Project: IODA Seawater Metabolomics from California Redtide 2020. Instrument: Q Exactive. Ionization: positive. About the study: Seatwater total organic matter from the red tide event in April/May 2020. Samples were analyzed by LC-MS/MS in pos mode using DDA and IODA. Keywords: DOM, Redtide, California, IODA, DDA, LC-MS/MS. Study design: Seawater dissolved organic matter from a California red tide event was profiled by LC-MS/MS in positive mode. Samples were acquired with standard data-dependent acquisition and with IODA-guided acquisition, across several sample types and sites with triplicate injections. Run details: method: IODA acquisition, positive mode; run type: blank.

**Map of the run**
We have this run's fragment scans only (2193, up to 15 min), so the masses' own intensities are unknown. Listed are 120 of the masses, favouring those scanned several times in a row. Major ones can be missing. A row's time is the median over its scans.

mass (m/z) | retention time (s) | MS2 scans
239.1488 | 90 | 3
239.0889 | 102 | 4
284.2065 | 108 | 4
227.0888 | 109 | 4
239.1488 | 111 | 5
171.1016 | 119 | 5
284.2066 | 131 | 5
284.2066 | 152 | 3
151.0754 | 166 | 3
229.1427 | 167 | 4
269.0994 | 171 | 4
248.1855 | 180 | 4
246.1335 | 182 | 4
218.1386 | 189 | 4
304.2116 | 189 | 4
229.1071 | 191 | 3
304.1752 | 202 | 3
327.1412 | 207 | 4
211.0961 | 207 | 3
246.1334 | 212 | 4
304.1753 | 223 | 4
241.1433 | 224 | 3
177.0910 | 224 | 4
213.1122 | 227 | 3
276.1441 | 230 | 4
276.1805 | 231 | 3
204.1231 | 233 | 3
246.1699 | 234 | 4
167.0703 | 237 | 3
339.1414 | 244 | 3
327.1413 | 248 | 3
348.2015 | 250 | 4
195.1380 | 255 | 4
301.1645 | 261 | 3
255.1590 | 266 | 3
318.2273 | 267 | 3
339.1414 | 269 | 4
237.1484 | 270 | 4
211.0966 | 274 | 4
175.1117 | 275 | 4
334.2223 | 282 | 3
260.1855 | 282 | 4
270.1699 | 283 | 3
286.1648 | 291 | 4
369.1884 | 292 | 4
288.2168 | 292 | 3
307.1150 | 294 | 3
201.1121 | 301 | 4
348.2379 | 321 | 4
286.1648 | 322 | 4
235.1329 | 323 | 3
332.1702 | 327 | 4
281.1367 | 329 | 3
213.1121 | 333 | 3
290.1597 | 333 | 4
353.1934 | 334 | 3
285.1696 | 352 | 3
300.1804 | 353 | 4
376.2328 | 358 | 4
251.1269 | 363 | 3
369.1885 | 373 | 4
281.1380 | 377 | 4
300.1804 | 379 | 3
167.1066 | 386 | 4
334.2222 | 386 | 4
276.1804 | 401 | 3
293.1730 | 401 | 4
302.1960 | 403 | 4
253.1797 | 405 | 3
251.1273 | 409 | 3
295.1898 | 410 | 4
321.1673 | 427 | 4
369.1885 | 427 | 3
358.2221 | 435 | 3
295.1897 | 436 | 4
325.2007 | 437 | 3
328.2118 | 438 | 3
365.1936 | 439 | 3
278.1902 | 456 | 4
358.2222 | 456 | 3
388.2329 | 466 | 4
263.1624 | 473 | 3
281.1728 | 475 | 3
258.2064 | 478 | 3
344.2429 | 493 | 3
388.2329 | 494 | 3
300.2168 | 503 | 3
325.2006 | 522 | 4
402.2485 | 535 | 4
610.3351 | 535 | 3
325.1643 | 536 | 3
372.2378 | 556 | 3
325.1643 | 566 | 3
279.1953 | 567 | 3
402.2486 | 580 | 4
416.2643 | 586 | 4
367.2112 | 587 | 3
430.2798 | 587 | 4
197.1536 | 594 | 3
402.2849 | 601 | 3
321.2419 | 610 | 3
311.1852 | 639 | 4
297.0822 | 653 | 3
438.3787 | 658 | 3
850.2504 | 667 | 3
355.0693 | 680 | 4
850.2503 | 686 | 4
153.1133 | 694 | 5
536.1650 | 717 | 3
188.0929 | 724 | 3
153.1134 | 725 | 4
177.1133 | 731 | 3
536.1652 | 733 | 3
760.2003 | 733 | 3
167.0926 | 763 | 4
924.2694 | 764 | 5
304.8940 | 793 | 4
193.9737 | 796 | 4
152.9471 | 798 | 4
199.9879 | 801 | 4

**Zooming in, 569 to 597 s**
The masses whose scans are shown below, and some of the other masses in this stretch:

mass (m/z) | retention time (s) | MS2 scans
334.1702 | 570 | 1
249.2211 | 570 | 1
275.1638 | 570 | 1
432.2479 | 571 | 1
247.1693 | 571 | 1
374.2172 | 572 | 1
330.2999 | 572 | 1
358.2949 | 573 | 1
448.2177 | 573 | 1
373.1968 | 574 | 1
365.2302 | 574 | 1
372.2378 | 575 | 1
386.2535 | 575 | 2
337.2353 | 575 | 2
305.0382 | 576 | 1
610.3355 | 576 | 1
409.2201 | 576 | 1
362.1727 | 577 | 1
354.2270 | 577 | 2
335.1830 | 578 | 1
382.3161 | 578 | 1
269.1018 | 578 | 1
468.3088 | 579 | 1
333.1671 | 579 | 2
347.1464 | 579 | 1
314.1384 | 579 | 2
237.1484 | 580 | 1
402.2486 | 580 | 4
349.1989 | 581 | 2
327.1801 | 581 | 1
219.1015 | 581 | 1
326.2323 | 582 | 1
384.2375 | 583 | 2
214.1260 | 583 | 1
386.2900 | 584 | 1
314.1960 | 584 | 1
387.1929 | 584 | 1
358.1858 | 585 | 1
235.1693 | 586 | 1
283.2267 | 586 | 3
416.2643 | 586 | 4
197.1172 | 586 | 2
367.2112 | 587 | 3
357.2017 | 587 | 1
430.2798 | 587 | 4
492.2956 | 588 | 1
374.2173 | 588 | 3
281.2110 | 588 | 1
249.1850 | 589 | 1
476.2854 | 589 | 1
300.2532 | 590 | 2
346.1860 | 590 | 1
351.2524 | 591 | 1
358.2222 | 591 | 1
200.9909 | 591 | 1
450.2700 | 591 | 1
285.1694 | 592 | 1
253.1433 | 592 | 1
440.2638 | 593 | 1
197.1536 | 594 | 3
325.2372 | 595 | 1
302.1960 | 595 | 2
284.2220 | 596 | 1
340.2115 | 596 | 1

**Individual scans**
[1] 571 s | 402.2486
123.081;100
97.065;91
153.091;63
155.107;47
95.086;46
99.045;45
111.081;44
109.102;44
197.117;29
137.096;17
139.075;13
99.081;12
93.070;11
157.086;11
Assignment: Best ion formula, uncertain: C20H36NO7+.
Peak formulas, by exact mass: 93.070: C7H9+ | 95.086: C7H11+ | 97.065: C6H9O+ | 99.045: C5H7O2+ | 99.081: C6H11O+ | 109.102: C8H13+ | 111.081: C7H11O+ | 139.075: C8H11O2+ | 153.091: C9H13O2+ | 155.107: C9H15O2+ | 157.086: C8H13O3+ | 197.117: C11H17O3+

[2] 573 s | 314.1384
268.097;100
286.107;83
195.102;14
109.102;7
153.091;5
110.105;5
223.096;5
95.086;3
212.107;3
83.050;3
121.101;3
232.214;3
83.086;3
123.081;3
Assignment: Likely Coumarin 314, CCOC(=O)c1cc2cc3c4c(c2oc1=O)CCCN4CCC3 (C18H19NO4, [M+H]+). Class: Coumarins and derivatives.
Candidates for C18H19NO4 [M+H]+, with the chance of each: Coumarin 314, CCOC(=O)c1cc2cc3c4c(c2oc1=O)CCCN4CCC3 0.78 | not listed 0.22
Peak formulas, by exact mass: 109.102: C8H13+ | 153.091: C9H13O2+ | 195.102: C11H15O3+ | 223.096: C12H15O4+ (loss of C6H5N) | 268.097: C16H14NO3+ (loss of C2H6O) | 286.107: C16H16NO4+ (loss of C2H4)

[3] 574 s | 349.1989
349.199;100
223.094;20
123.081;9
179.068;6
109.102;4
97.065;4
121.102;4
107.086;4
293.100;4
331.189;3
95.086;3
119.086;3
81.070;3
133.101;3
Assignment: Mass differences fit H2O to 331.189. Fragments with one fitting formula: 133.101 C10H13+, 119.086 C9H11+, 109.102 C8H13+, 107.086 C8H11+, 95.086 C7H11+, 81.070 C6H9+. Candidate ion formulas, none certain: C18H30NaO5+ 0.19.

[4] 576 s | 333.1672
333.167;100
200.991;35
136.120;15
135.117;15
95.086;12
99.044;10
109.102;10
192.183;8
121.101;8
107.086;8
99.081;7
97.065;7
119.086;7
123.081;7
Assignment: C17H26NaO5+; most likely C17H26O5 as [M+Na]+. No structure assigned.
Peak formulas, by exact mass: 95.086: C7H11+ | 97.065: C6H9O+ | 99.044: C5H7O2+ | 99.081: C6H11O+ | 107.086: C8H11+ | 109.102: C8H13+ | 119.086: C9H11+ | 135.117: C10H15+ | 333.167: precursor

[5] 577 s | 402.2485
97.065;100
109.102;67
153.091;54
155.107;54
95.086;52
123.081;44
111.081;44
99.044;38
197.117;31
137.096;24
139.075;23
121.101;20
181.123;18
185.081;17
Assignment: Best ion formula, uncertain: C20H36NO7+.
Peak formulas, by exact mass: 95.086: C7H11+ | 97.065: C6H9O+ | 99.044: C5H7O2+ | 109.102: C8H13+ | 111.081: C7H11O+ | 139.075: C8H11O2+ | 153.091: C9H13O2+ | 155.107: C9H15O2+ | 181.123: C11H17O2+ | 185.081: C9H13O4+ | 197.117: C11H17O3+

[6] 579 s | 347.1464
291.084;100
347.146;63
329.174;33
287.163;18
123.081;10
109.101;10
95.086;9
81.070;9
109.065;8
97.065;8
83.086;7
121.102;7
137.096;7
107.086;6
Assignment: C17H24NaO6+; most likely C17H24O6 as [M+Na]+. No structure assigned.
Peak formulas, by exact mass: 81.070: C6H9+ | 83.086: C6H11+ | 95.086: C7H11+ | 97.065: C6H9O+ | 107.086: C8H11+ | 109.065: C7H9O+ | 109.101: C8H13+ | 291.084: C13H16NaO6+ (loss of C4H8) | 347.146: precursor

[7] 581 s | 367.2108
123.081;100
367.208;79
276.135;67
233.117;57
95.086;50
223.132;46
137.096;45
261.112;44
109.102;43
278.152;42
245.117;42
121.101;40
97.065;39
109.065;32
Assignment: Candidate ion formulas, none certain: C20H31O6+ 0.54. Assuming C20H31O6+: fragments: 233.117 C14H17O3+, 223.132 C13H19O3+, 109.102 C8H13+, 109.065 C7H9O+, 97.065 C6H9O+, 95.086 C7H11+.

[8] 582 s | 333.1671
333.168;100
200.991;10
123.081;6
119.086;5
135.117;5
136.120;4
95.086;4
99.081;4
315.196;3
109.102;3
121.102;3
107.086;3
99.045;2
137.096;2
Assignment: C17H26NaO5+; most likely C17H26O5 as [M+Na]+. No structure assigned.
Peak formulas, by exact mass: 95.086: C7H11+ | 99.045: C5H7O2+ | 99.081: C6H11O+ | 107.086: C8H11+ | 109.102: C8H13+ | 119.086: C9H11+ | 135.117: C10H15+ | 333.168: precursor

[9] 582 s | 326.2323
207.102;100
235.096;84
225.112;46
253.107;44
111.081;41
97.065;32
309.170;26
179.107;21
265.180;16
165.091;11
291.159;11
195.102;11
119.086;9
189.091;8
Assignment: Best ion formula, uncertain: C18H32NO4+. Some main peaks are unassigned, so the spectrum may be mixed.

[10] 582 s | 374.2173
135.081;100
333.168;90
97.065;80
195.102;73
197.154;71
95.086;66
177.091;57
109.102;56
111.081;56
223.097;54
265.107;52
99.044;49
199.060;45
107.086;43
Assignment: C18H32NO7+; most likely C18H28O7 as [M+NH4]+. No structure assigned.
Peak formulas, by exact mass: 95.086: C7H11+ | 97.065: C6H9O+ | 99.044: C5H7O2+ | 107.086: C8H11+ | 109.102: C8H13+ | 111.081: C7H11O+ | 135.081: C9H11O+ | 177.091: C11H13O2+ | 195.102: C11H15O3+ | 197.154: C12H21O2+ | 199.060: C9H11O5+

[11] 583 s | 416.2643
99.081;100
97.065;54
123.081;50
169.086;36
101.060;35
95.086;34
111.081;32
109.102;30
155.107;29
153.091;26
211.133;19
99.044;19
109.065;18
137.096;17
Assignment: C21H38NO7+; most likely C21H34O7 as [M+NH4]+. No structure assigned.
Peak formulas, by exact mass: 95.086: C7H11+ | 97.065: C6H9O+ | 99.044: C5H7O2+ | 99.081: C6H11O+ | 101.060: C5H9O2+ | 109.065: C7H9O+ | 109.102: C8H13+ | 111.081: C7H11O+ | 153.091: C9H13O2+ | 155.107: C9H15O2+ | 169.086: C9H13O3+ | 211.133: C12H19O3+

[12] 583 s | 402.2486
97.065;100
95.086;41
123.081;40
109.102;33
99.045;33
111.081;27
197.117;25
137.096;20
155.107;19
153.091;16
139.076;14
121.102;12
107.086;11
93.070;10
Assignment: Best ion formula, uncertain: C20H36NO7+.
Peak formulas, by exact mass: 93.070: C7H9+ | 95.086: C7H11+ | 97.065: C6H9O+ | 99.045: C5H7O2+ | 107.086: C8H11+ | 109.102: C8H13+ | 111.081: C7H11O+ | 139.076: C8H11O2+ | 153.091: C9H13O2+ | 155.107: C9H15O2+ | 197.117: C11H17O3+

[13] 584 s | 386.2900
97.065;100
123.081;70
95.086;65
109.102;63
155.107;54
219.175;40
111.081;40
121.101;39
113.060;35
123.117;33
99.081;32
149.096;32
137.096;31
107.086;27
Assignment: C21H40NO5+; most likely C21H36O5 as [M+NH4]+. No structure assigned.
Candidates for C21H36O5 [M+NH4]+, with the chance of each: CCC1OC(=O)C(C)C(O)C(C)C(O)C(C)CC(C)C(=O)C(C)=CC1C 0.15 | not listed 0.85
Peak formulas, by exact mass: 95.086: C7H11+ | 97.065: C6H9O+ | 99.081: C6H11O+ | 107.086: C8H11+ | 109.102: C8H13+ | 111.081: C7H11O+ | 113.060: C6H9O2+ | 123.117: C9H15+ | 149.096: C10H13O+ | 155.107: C9H15O2+

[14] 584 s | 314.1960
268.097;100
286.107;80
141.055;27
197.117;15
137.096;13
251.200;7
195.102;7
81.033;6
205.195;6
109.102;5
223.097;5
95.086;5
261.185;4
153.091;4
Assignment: C16H28NO5+; most likely C16H24O5 as [M+NH4]+. No structure assigned. Some main peaks are unassigned, so the spectrum may be mixed.

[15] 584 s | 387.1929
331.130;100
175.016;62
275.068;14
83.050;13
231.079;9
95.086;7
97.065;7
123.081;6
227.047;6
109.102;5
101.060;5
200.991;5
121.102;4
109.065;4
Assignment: Best ion formula, uncertain: C21H27N2O5+.
Peak formulas, by exact mass: 83.050: C5H7O+ | 95.086: C7H11+ | 97.065: C6H9O+ | 101.060: C5H9O2+ | 109.102: C8H13+ | 227.047: C12H7N2O3+ | 275.068: C13H11N2O5+ | 331.130: C17H19N2O5+ (loss of C4H8)

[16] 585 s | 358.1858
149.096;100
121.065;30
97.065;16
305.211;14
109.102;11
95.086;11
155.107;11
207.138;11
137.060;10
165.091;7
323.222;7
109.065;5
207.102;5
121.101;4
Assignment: Best ion formula, uncertain: C17H28NO7+.
Peak formulas, by exact mass: 95.086: C7H11+ | 97.065: C6H9O+ | 109.065: C7H9O+ | 109.102: C8H13+ | 121.065: C8H9O+ | 137.060: C8H9O2+ | 149.096: C10H13O+ | 155.107: C9H15O2+ | 165.091: C10H13O2+ | 207.102: C12H15O3+ | 207.138: C13H19O2+

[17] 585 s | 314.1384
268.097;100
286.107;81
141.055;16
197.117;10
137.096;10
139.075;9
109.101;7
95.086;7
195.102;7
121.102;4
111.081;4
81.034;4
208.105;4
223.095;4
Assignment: Likely Coumarin 314, CCOC(=O)c1cc2cc3c4c(c2oc1=O)CCCN4CCC3 (C18H19NO4, [M+H]+). Class: Coumarins and derivatives.
Candidates for C18H19NO4 [M+H]+, with the chance of each: Coumarin 314, CCOC(=O)c1cc2cc3c4c(c2oc1=O)CCCN4CCC3 0.77 | not listed 0.23
Peak formulas, by exact mass: 81.034: C5H5O+ | 95.086: C7H11+ | 109.101: C8H13+ | 111.081: C7H11O+ | 139.075: C8H11O2+ | 141.055: C7H9O3+ | 195.102: C11H15O3+ | 268.097: C16H14NO3+ (loss of C2H6O) | 286.107: C16H16NO4+ (loss of C2H4)

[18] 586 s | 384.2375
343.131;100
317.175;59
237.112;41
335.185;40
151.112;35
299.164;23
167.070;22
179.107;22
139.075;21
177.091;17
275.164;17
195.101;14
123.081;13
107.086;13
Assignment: C20H34NO6+; most likely C20H30O6 as [M+NH4]+. No structure assigned.
Peak formulas, by exact mass: 107.086: C8H11+ | 139.075: C8H11O2+ | 151.112: C10H15O+ | 167.070: C9H11O3+ | 177.091: C11H13O2+ | 179.107: C11H15O2+ | 195.101: C11H15O3+ | 237.112: C13H17O4+ | 275.164: C17H23O3+ | 299.164: C19H23O3+ | 317.175: C19H25O4+ | 335.185: C19H27O5+

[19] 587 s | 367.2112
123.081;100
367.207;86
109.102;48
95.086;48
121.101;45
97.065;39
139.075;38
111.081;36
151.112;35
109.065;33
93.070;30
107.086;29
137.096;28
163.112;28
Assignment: Appears at about the same time as scan 18, and the two masses fit one molecule, C20H30O6, as [M+NH4]+ there and [M+H]+ here. Without that clue: Candidate ion formulas, none certain: C20H31O6+ 0.76. Assuming C20H31O6+: assigned ions: 163.112 C11H15O+, 151.112 C10H15O+, 139.075 C8H11O2+, 111.081 C7H11O+, 109.102 C8H13+, 109.065 C7H9O+, 107.086 C8H11+, 97.065 C6H9O+, 95.086 C7H11+, 93.070 C7H9+. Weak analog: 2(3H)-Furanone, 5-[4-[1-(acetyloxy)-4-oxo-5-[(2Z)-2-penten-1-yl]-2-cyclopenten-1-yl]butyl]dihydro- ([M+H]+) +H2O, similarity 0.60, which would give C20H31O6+.

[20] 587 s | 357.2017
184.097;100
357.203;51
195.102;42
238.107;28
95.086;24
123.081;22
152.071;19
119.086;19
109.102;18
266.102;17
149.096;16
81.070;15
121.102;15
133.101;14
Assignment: Best ion formula, uncertain: C17H29N2O6+.
Peak formulas, by exact mass: 81.070: C6H9+ | 95.086: C7H11+ | 109.102: C8H13+ | 119.086: C9H11+ | 133.101: C10H13+ | 149.096: C10H13O+ | 152.071: C8H10NO2+ | 184.097: C9H14NO3+ | 195.102: C11H15O3+ | 238.107: C12H16NO4+ | 357.203: precursor

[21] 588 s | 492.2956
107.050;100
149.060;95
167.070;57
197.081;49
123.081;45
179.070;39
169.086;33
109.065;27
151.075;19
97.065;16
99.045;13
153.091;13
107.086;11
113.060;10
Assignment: Best ion formula, uncertain: C27H42NO7+.
Peak formulas, by exact mass: 97.065: C6H9O+ | 99.045: C5H7O2+ | 107.050: C7H7O+ | 107.086: C8H11+ | 109.065: C7H9O+ | 113.060: C6H9O2+ | 149.060: C9H9O2+ | 151.075: C9H11O2+ | 153.091: C9H13O2+ | 167.070: C9H11O3+ | 169.086: C9H13O3+ | 179.070: C10H11O3+ | 197.081: C10H13O4+

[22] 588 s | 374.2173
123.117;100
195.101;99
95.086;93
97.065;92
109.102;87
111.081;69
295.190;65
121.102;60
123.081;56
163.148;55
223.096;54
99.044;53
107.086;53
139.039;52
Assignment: C18H32NO7+; most likely C18H28O7 as [M+NH4]+. No structure assigned.
Peak formulas, by exact mass: 95.086: C7H11+ | 97.065: C6H9O+ | 99.044: C5H7O2+ | 107.086: C8H11+ | 109.102: C8H13+ | 111.081: C7H11O+ | 123.117: C9H15+ | 139.039: C7H7O3+ | 163.148: C12H19+ | 195.101: C11H15O3+ | 295.190: C17H27O4+ (loss of CH5NO3)

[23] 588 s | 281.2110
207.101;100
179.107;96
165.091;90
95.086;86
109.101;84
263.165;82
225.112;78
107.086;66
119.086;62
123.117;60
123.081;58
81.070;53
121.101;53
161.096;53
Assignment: Composition C17H29O3+; not identified further.
Peak formulas, by exact mass: 81.070: C6H9+ | 95.086: C7H11+ | 107.086: C8H11+ | 109.101: C8H13+ | 119.086: C9H11+ | 123.117: C9H15+ | 165.091: C10H13O2+ | 179.107: C11H15O2+

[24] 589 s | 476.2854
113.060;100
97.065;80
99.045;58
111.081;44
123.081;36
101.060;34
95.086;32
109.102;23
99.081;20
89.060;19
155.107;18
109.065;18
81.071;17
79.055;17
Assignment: Best ion formula, uncertain: C23H42NO9+.
Peak formulas, by exact mass: 79.055: C6H7+ | 81.071: C6H9+ | 89.060: C4H9O2+ | 95.086: C7H11+ | 97.065: C6H9O+ | 99.045: C5H7O2+ | 99.081: C6H11O+ | 101.060: C5H9O2+ | 109.065: C7H9O+ | 109.102: C8H13+ | 111.081: C7H11O+ | 113.060: C6H9O2+ | 155.107: C9H15O2+

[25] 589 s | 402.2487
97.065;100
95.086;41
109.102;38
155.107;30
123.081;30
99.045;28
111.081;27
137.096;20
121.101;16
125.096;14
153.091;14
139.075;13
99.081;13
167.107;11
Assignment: Best ion formula, uncertain: C20H36NO7+.
Peak formulas, by exact mass: 95.086: C7H11+ | 97.065: C6H9O+ | 99.045: C5H7O2+ | 99.081: C6H11O+ | 109.102: C8H13+ | 111.081: C7H11O+ | 125.096: C8H13O+ | 139.075: C8H11O2+ | 153.091: C9H13O2+ | 155.107: C9H15O2+ | 167.107: C10H15O2+

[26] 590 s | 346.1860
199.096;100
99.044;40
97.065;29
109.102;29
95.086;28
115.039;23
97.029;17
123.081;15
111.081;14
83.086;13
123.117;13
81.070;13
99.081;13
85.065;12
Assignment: Best ion formula, uncertain: C16H28NO7+.
Peak formulas, by exact mass: 81.070: C6H9+ | 83.086: C6H11+ | 85.065: C5H9O+ | 95.086: C7H11+ | 97.029: C5H5O2+ | 97.065: C6H9O+ | 99.044: C5H7O2+ | 99.081: C6H11O+ | 109.102: C8H13+ | 111.081: C7H11O+ | 115.039: C5H7O3+ | 123.117: C9H15+ | 199.096: C10H15O4+

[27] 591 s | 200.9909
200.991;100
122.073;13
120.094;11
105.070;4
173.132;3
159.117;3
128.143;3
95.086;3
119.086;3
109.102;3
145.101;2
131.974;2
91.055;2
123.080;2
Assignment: C8H10BrO+; most likely C8H9BrO as [M+H]+. No structure assigned.

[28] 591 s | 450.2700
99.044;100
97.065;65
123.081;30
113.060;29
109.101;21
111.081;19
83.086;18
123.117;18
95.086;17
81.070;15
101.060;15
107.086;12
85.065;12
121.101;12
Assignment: C21H40NO9+; most likely C21H36O9 as [M+NH4]+. No structure assigned. This scan alone may not settle the call.
Peak formulas, by exact mass: 81.070: C6H9+ | 83.086: C6H11+ | 85.065: C5H9O+ | 95.086: C7H11+ | 97.065: C6H9O+ | 99.044: C5H7O2+ | 101.060: C5H9O2+ | 107.086: C8H11+ | 109.101: C8H13+ | 111.081: C7H11O+ | 113.060: C6H9O2+ | 123.117: C9H15+

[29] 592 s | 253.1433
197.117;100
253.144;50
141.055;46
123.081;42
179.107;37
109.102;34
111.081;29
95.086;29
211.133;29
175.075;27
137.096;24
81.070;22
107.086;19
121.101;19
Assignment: C14H21O4+; most likely C14H20O4 as [M+H]+. No structure assigned.
Peak formulas, by exact mass: 81.070: C6H9+ | 95.086: C7H11+ | 107.086: C8H11+ | 109.102: C8H13+ | 111.081: C7H11O+ | 141.055: C7H9O3+ | 175.075: C11H11O2+ | 179.107: C11H15O2+ (loss of C3H6O2) | 197.117: C11H17O3+ (loss of C3H4O) | 211.133: C12H19O3+ (loss of C2H2O) | 253.144: precursor

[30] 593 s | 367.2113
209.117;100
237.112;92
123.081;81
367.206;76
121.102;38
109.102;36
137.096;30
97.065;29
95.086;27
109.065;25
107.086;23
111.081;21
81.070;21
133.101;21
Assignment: Comes out with scan 18, and together they fit one molecule, C20H30O6, as [M+NH4]+ there and [M+H]+ here. The ion is then C20H31O6+.
Peak formulas, by exact mass: 81.070: C6H9+ | 95.086: C7H11+ | 97.065: C6H9O+ | 107.086: C8H11+ | 109.065: C7H9O+ | 109.102: C8H13+ | 111.081: C7H11O+ | 133.101: C10H13+ | 209.117: C12H17O3+ | 237.112: C13H17O4+

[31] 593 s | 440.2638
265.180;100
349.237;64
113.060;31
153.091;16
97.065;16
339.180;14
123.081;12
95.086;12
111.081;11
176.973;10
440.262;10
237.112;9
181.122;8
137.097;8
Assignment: Best ion formula, uncertain: C23H38NO7+.
Peak formulas, by exact mass: 95.086: C7H11+ | 97.065: C6H9O+ | 111.081: C7H11O+ | 113.060: C6H9O2+ | 153.091: C9H13O2+ | 181.122: C11H17O2+ | 237.112: C13H17O4+ | 265.180: C16H25O3+ | 339.180: C18H27O6+ | 349.237: C21H33O4+ (loss of C2H5NO3) | 440.262: precursor

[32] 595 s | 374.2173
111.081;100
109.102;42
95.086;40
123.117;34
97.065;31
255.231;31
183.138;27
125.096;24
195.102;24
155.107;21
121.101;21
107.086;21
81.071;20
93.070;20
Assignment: C18H32NO7+; most likely C18H28O7 as [M+NH4]+. No structure assigned. This scan alone may not settle the call.
Peak formulas, by exact mass: 81.071: C6H9+ | 93.070: C7H9+ | 95.086: C7H11+ | 97.065: C6H9O+ | 107.086: C8H11+ | 109.102: C8H13+ | 111.081: C7H11O+ | 123.117: C9H15+ | 125.096: C8H13O+ | 155.107: C9H15O2+ | 183.138: C11H19O2+ | 195.102: C11H15O3+ | 255.231: C16H31O2+

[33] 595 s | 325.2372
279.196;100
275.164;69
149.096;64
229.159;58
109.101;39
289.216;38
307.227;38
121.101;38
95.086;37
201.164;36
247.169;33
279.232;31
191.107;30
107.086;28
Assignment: C19H33O4+; most likely C19H32O4 as [M+H]+. No structure assigned.
Peak formulas, by exact mass: 95.086: C7H11+ | 107.086: C8H11+ | 109.101: C8H13+ | 149.096: C10H13O+ | 229.159: C16H21O+ | 247.169: C16H23O2+ | 279.196: C17H27O3+ (loss of C2H6O) | 279.232: C18H31O2+ (loss of CH2O2) | 289.216: C19H29O2+ (loss of 2 H2O) | 307.227: C19H31O3+ (loss of H2O)

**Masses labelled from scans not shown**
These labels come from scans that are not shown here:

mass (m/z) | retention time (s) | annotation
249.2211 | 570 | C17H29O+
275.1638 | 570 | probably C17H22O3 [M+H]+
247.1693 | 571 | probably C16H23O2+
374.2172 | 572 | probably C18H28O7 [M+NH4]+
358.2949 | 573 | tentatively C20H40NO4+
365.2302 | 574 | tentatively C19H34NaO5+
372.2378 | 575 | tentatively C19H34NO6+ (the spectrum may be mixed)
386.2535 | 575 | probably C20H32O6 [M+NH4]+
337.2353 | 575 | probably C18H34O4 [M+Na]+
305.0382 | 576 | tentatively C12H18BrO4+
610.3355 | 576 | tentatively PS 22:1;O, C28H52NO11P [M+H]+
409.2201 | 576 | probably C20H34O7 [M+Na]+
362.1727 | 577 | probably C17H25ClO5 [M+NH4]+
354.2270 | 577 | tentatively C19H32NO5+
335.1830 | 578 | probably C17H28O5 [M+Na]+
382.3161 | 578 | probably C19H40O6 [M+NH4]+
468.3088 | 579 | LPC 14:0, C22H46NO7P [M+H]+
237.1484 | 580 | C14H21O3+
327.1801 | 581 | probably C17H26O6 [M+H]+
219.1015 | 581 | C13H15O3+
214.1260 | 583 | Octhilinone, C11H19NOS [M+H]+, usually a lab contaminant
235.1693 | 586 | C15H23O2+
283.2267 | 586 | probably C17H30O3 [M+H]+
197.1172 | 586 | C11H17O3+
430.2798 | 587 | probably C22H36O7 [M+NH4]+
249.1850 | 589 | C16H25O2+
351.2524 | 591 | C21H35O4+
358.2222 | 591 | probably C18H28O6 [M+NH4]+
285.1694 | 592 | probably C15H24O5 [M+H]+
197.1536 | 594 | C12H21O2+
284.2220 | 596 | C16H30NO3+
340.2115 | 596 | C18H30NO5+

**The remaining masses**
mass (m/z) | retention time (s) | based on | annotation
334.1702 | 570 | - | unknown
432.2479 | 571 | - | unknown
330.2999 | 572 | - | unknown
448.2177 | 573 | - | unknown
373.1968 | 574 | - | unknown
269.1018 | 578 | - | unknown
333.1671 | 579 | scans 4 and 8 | probably C17H26O5 [M+Na]+
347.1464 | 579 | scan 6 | probably C17H24O6 [M+Na]+
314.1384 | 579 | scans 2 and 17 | likely Coumarin 314, C18H19NO4 [M+H]+, usually a lab contaminant
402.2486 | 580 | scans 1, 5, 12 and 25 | tentatively C20H36NO7+
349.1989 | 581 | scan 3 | unknown
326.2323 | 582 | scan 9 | tentatively C18H32NO4+ (the spectrum may be mixed)
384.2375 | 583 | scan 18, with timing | probably [M+NH4]+ of the molecule that gives 367.2112 (C20H30O6)
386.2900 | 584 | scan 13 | probably C21H36O5 [M+NH4]+
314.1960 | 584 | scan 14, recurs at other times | probably C16H24O5 [M+NH4]+ (the spectrum may be mixed) (perhaps background, or a peak's tail)
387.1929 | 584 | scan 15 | tentatively C21H27N2O5+
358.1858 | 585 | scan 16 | tentatively C17H28NO7+
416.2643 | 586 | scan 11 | probably C21H34O7 [M+NH4]+
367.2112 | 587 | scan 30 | probably C20H30O6 [M+H]+
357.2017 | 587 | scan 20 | tentatively C17H29N2O6+
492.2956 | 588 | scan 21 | tentatively C27H42NO7+
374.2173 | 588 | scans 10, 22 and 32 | probably C18H28O7 [M+NH4]+
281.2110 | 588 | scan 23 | C17H29O3+
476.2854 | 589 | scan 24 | tentatively C23H42NO9+
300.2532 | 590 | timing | probably [M+NH4]+ of the molecule that gives 283.2267 (C17H30O3)
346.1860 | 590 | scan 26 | tentatively C16H28NO7+
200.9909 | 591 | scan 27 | probably C8H9BrO [M+H]+
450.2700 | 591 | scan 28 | probably C21H36O9 [M+NH4]+
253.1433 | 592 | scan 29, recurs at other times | probably C14H20O4 [M+H]+ (perhaps background, or a peak's tail)
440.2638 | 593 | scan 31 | tentatively C23H38NO7+
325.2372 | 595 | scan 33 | probably C19H32O4 [M+H]+
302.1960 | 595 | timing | probably [M+NH4]+ of the molecule that gives 285.1694 (C15H24O5)

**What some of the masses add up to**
- At 586 s, 2 masses probably come from one molecule, C17H30O3: 283.2267 [M+H]+ and 300.2532 [M+NH4]+.
- At 587 s, 2 masses probably come from one molecule, C20H30O6: 367.2112 [M+H]+ and 384.2375 [M+NH4]+.
- At 592 s, 2 masses probably come from one molecule, C15H24O5: 285.1694 [M+H]+ and 302.1960 [M+NH4]+.